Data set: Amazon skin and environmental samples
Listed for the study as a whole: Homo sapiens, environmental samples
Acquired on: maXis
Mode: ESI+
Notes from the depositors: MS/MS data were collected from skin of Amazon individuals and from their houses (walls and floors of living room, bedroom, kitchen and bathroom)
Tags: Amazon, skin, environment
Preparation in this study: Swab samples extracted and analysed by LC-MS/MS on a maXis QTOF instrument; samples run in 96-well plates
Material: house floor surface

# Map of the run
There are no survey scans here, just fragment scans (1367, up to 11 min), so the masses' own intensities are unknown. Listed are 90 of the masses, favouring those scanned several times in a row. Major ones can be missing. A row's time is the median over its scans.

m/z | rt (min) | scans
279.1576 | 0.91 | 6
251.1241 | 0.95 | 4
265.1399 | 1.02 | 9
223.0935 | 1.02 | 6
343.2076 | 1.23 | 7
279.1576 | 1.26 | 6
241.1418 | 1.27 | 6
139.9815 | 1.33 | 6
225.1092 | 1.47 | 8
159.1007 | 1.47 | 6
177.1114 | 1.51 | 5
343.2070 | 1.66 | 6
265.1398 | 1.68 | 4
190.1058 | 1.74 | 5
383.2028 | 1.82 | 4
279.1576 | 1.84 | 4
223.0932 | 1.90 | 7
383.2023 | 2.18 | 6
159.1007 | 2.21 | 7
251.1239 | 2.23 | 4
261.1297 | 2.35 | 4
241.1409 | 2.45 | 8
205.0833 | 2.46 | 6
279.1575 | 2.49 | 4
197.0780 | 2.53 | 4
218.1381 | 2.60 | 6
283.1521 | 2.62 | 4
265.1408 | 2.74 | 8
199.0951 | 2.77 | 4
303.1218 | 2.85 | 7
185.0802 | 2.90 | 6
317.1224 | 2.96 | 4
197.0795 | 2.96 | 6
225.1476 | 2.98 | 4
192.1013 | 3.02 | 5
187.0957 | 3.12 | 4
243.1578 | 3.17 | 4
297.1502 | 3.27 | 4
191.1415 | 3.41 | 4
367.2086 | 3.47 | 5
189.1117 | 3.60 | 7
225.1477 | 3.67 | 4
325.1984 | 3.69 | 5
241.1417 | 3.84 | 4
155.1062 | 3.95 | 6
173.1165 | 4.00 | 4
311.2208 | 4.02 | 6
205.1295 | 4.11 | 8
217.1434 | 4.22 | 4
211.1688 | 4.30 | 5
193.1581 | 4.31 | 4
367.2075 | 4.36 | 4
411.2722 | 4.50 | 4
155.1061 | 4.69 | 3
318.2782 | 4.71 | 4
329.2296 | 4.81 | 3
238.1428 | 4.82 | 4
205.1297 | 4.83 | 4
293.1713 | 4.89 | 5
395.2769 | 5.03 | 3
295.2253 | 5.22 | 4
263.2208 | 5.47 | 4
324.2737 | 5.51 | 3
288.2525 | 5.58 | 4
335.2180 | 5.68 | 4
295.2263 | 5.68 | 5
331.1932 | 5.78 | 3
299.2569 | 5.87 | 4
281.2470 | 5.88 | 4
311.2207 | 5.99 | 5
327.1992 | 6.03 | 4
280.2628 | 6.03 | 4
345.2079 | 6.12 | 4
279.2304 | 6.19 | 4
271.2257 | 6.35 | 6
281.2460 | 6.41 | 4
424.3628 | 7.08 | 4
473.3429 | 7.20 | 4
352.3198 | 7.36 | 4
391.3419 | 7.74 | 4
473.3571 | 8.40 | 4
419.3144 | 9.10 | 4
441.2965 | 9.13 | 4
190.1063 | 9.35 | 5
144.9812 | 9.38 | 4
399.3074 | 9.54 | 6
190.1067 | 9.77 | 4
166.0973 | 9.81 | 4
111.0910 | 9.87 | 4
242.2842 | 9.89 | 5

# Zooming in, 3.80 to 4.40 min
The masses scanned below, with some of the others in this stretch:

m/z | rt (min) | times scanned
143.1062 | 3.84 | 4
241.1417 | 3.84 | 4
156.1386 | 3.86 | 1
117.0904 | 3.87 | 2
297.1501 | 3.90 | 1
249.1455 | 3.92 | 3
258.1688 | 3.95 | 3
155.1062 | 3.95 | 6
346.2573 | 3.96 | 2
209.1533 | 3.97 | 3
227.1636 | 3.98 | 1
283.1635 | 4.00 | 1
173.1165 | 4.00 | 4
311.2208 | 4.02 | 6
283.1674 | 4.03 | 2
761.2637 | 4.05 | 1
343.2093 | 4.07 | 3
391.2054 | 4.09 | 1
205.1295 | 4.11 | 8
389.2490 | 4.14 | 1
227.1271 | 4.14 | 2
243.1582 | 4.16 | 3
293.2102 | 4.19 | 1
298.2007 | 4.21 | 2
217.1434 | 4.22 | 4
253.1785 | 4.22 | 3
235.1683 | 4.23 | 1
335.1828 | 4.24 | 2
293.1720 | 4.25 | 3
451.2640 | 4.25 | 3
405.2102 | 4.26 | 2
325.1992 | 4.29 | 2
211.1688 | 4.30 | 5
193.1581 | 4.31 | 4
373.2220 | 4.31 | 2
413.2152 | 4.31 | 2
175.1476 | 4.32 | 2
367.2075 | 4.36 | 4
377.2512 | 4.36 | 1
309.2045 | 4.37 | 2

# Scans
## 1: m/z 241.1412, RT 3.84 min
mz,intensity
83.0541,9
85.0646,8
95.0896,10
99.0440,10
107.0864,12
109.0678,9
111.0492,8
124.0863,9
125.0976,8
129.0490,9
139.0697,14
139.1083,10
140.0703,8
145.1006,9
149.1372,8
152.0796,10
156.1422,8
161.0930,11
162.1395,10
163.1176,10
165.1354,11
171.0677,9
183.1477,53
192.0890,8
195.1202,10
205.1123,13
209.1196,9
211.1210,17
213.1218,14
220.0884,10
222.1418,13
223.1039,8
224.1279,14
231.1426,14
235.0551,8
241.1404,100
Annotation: Low-mass fragments fit 124.0863 C6H10N3+. No confident formula. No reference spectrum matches.

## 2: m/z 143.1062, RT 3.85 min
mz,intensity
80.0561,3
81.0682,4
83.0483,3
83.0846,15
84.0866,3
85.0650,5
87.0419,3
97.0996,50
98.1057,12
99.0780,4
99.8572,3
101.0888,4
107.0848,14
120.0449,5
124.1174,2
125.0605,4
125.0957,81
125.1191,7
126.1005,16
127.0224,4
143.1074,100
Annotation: Likely formula C8H14O2 ([M+H]+, ion C8H15O2+). This scan alone may not settle the call.
Annotated peaks: m/z 83.0483 C5H7O+ (C3H8O lost); m/z 83.0846 C6H11+ (C2H4O2 lost); m/z 85.0650 C5H9O+ (C3H6O lost); m/z 107.0848 C8H11+ (2 H2O lost); m/z 125.0957 C8H13O+ (H2O lost); m/z 143.1074 precursor
Ranked candidates for C8H14O2 [M+H]+: CCCC1CCCC(=O)O1: 0.26; 4-(2-methylpropyl)oxolan-2-one, CC(C)CC1COC(=O)C1: 0.05; 3-methyl-4-(2-methylpropyl)oxetan-2-one, CC(C)CC1OC(=O)C1C: 0.04; gamma-Octanolactone, CCCCC1CCC(=O)O1: 0.03; other: 0.62

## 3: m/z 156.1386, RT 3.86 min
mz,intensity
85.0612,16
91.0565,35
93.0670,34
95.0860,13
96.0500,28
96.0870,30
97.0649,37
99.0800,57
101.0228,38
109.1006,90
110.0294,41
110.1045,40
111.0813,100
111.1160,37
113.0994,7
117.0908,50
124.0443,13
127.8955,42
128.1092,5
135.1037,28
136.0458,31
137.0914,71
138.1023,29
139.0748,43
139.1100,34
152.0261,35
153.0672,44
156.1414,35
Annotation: Composition C9H18NO+; not identified further. Much of the strong signal is not assigned to this ion.

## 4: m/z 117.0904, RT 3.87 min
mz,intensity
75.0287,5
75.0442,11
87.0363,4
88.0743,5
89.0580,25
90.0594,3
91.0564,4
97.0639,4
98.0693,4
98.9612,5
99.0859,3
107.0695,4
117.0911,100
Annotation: Composition C6H13O2+; not identified further. This scan alone may not settle the call.

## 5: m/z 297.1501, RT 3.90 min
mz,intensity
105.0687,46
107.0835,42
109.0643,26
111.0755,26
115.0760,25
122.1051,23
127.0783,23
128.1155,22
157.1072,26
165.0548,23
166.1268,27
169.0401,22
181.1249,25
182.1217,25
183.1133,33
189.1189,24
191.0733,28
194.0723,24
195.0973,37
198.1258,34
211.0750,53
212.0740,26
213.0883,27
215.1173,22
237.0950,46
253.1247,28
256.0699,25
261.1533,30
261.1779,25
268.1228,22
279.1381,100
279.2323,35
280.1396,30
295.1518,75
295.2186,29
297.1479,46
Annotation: Tentative composition C19H21O3+. Much of the strong signal is not assigned to this ion.

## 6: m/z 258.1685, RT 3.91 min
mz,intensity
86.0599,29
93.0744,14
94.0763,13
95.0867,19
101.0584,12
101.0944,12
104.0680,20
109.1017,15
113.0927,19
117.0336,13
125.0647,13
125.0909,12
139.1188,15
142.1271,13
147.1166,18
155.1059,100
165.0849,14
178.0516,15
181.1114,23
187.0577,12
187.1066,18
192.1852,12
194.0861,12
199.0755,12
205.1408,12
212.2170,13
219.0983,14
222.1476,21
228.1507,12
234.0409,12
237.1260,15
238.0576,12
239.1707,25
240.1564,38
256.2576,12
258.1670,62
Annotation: Losses from the precursor: H2O to 240.1564, 2 H2O to 222.1476. Low-mass fragments fit 86.0599 C4H8NO+. No confident formula. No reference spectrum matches.

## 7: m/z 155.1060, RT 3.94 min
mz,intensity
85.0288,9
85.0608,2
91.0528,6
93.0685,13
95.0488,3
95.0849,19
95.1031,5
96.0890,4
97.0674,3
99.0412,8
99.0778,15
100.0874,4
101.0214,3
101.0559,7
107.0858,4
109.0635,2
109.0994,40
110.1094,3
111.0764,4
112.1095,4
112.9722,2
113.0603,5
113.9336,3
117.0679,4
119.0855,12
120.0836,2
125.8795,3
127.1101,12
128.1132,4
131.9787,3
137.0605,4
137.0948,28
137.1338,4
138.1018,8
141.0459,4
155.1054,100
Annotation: Composition C9H15O2+; not identified further. This scan alone may not settle the call.

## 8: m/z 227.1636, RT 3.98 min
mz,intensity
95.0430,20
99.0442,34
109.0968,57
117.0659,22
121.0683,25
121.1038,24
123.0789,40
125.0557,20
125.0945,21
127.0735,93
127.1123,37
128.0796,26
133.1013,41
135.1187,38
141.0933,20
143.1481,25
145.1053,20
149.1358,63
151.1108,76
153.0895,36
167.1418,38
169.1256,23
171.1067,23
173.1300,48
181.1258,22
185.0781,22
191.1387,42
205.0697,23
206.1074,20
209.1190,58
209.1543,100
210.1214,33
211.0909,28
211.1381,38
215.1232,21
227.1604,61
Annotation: Losses from the precursor: C2H4O2 to 167.1418. Low-mass fragments fit 127.1123 C8H15O+. No confident formula. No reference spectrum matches.

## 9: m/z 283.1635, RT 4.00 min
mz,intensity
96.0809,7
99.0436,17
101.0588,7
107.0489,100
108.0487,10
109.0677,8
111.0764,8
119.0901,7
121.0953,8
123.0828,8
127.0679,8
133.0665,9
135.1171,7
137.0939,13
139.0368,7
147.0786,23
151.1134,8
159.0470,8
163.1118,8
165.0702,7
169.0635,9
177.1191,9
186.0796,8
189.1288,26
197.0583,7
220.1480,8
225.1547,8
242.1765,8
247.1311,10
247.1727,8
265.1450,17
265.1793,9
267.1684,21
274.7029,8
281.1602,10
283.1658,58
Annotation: Low-mass fragments fit 135.1171 C10H15+, 96.0809 C6H10N+. No confident formula. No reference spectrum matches.

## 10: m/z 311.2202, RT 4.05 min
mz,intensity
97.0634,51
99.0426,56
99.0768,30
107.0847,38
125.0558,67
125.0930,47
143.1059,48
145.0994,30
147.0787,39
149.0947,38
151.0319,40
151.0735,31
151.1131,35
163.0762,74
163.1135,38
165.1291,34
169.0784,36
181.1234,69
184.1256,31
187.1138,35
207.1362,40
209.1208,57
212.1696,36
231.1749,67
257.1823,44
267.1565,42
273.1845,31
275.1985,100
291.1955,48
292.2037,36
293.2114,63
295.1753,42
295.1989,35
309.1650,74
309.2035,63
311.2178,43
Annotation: Composition C18H31O4+; not identified further. This scan alone may not settle the call.

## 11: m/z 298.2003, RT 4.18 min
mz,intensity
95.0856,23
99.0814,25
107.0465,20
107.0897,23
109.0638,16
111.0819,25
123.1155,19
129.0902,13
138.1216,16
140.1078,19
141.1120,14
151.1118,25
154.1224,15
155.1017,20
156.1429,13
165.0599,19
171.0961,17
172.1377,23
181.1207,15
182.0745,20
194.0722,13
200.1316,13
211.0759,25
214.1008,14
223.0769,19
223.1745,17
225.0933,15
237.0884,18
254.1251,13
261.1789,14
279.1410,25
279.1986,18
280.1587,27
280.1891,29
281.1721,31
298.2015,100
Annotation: Tentative composition C16H28NO4+. This scan alone may not settle the call. Much of the strong signal is not assigned to this ion.

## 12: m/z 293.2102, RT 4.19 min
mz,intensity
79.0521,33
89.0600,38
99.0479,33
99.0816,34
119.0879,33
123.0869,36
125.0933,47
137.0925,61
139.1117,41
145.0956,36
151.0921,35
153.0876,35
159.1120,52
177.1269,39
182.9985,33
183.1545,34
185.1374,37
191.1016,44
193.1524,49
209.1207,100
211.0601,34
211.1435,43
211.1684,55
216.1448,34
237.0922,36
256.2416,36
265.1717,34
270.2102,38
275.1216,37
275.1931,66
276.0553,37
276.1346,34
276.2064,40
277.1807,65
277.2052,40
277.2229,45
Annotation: Tentative composition C18H29O3+. This scan alone may not settle the call. Much of the strong signal is not assigned to this ion.

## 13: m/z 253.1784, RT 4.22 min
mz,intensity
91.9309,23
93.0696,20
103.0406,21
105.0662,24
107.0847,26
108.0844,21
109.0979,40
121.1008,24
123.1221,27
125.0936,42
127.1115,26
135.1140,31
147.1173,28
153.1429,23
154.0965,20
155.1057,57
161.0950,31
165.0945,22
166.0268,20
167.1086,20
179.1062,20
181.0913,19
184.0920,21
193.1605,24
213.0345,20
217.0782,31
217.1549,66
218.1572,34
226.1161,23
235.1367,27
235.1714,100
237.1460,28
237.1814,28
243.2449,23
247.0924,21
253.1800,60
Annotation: Tentative composition C15H25O3+. This scan alone may not settle the call. Much of the strong signal is not assigned to this ion.

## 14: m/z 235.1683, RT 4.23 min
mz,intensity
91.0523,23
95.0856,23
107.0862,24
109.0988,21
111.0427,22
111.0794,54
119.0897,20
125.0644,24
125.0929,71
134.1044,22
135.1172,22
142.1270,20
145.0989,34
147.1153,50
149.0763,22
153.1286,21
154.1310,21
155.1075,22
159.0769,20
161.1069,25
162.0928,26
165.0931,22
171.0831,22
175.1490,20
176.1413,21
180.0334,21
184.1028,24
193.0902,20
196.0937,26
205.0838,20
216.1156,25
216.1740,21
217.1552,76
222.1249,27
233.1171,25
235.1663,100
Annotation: Low-mass fragments fit 161.1069 C10H13N2+, 155.1075 C9H15O2+, 135.1172 C10H15+, 107.0862 C8H11+, 95.0856 C7H11+. No confident formula. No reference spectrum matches.

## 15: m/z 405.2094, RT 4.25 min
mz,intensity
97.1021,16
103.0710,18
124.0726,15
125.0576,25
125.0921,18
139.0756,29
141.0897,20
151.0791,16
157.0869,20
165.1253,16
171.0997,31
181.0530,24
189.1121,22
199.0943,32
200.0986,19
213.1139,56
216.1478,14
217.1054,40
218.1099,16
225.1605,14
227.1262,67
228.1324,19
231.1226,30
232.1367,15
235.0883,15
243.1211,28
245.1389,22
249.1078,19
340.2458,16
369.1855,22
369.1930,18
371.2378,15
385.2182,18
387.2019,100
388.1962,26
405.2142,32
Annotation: Low-mass fragments fit 157.0869 C8H13O3+, 97.1021 C7H13+. No confident formula. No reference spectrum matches.

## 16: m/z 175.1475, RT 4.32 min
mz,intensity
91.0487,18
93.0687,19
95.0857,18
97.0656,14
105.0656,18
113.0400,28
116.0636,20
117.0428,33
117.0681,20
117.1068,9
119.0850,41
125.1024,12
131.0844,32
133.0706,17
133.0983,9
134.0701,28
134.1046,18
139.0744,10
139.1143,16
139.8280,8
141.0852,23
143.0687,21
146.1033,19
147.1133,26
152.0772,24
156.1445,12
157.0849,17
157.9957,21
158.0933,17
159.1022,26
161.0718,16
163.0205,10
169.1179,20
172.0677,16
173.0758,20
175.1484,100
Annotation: Tentative composition C13H19+. This scan alone may not settle the call. Much of the strong signal is not assigned to this ion.

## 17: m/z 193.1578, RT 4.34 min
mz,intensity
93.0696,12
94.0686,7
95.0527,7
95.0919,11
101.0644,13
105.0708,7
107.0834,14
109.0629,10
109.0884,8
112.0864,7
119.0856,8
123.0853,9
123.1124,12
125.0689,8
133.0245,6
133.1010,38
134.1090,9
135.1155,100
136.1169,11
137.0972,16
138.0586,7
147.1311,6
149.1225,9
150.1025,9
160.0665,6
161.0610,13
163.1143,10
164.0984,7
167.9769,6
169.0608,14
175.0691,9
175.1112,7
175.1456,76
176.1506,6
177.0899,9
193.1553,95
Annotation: Low-mass fragments fit 133.1010 C10H13+, 119.0856 C9H11+, 105.0708 C8H9+, 93.0696 C7H9+. No confident formula. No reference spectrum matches.

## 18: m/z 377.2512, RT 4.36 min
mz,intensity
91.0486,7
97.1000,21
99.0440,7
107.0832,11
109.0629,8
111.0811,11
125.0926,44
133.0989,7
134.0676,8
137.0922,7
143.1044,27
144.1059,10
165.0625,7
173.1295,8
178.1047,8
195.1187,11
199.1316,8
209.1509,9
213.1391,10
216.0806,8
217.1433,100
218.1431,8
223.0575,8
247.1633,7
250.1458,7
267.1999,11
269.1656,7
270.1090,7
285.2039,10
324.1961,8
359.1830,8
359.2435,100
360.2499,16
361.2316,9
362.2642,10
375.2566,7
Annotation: Tentative composition C19H37O7+. This scan alone may not settle the call.
Annotated peaks: m/z 99.0440 C5H7O2+; m/z 111.0811 C7H11O+; m/z 199.1316 C11H19O3+; m/z 217.1433 C11H21O4+; m/z 359.2435 C19H35O6+ (H2O lost)

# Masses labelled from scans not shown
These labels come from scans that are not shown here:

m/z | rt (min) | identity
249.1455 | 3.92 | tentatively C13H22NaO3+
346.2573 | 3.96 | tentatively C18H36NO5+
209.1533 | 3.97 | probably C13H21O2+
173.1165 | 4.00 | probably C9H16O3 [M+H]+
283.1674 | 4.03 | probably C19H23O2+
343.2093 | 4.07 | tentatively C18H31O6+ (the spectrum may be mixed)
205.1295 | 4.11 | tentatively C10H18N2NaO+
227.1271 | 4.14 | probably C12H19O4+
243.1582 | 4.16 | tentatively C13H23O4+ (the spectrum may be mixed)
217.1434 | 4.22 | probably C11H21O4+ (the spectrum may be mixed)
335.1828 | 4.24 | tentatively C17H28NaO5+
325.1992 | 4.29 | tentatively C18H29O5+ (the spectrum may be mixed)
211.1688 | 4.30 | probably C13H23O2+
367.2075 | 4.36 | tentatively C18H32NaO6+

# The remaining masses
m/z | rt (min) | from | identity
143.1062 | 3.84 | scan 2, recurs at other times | probably C8H14O2 [M+H]+ (perhaps background, or a peak's tail)
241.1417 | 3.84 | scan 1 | unassigned
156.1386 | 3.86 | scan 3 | probably C9H18NO+ (the spectrum may be mixed)
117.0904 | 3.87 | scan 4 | probably C6H13O2+
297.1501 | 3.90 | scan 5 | tentatively C19H21O3+ (the spectrum may be mixed)
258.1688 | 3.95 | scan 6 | unassigned
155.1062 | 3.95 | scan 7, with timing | probably [M+H-H2O]+ of the molecule that gives 173.1165 (C9H16O3)
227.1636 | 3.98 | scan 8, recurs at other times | unassigned (perhaps background, or a peak's tail)
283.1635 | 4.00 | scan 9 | unassigned
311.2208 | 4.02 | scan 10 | probably C18H31O4+
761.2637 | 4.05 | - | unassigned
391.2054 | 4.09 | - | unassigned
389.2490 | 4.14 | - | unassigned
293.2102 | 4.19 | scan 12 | tentatively C18H29O3+ (the spectrum may be mixed)
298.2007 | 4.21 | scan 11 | tentatively C16H28NO4+ (the spectrum may be mixed)
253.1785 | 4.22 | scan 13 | tentatively C15H25O3+ (the spectrum may be mixed)
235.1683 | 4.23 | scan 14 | unassigned
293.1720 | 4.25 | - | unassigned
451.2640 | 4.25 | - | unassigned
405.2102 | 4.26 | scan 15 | unassigned
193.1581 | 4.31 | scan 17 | unassigned
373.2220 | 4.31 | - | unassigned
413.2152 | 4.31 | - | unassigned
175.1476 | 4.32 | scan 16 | tentatively C13H19+ (the spectrum may be mixed)
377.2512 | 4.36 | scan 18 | tentatively C19H37O7+
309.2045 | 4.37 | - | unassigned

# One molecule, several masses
- At 4.00 min, 2 masses probably come from one molecule, C9H16O3: 173.1165 [M+H]+ and 155.1062 [M+H-H2O]+.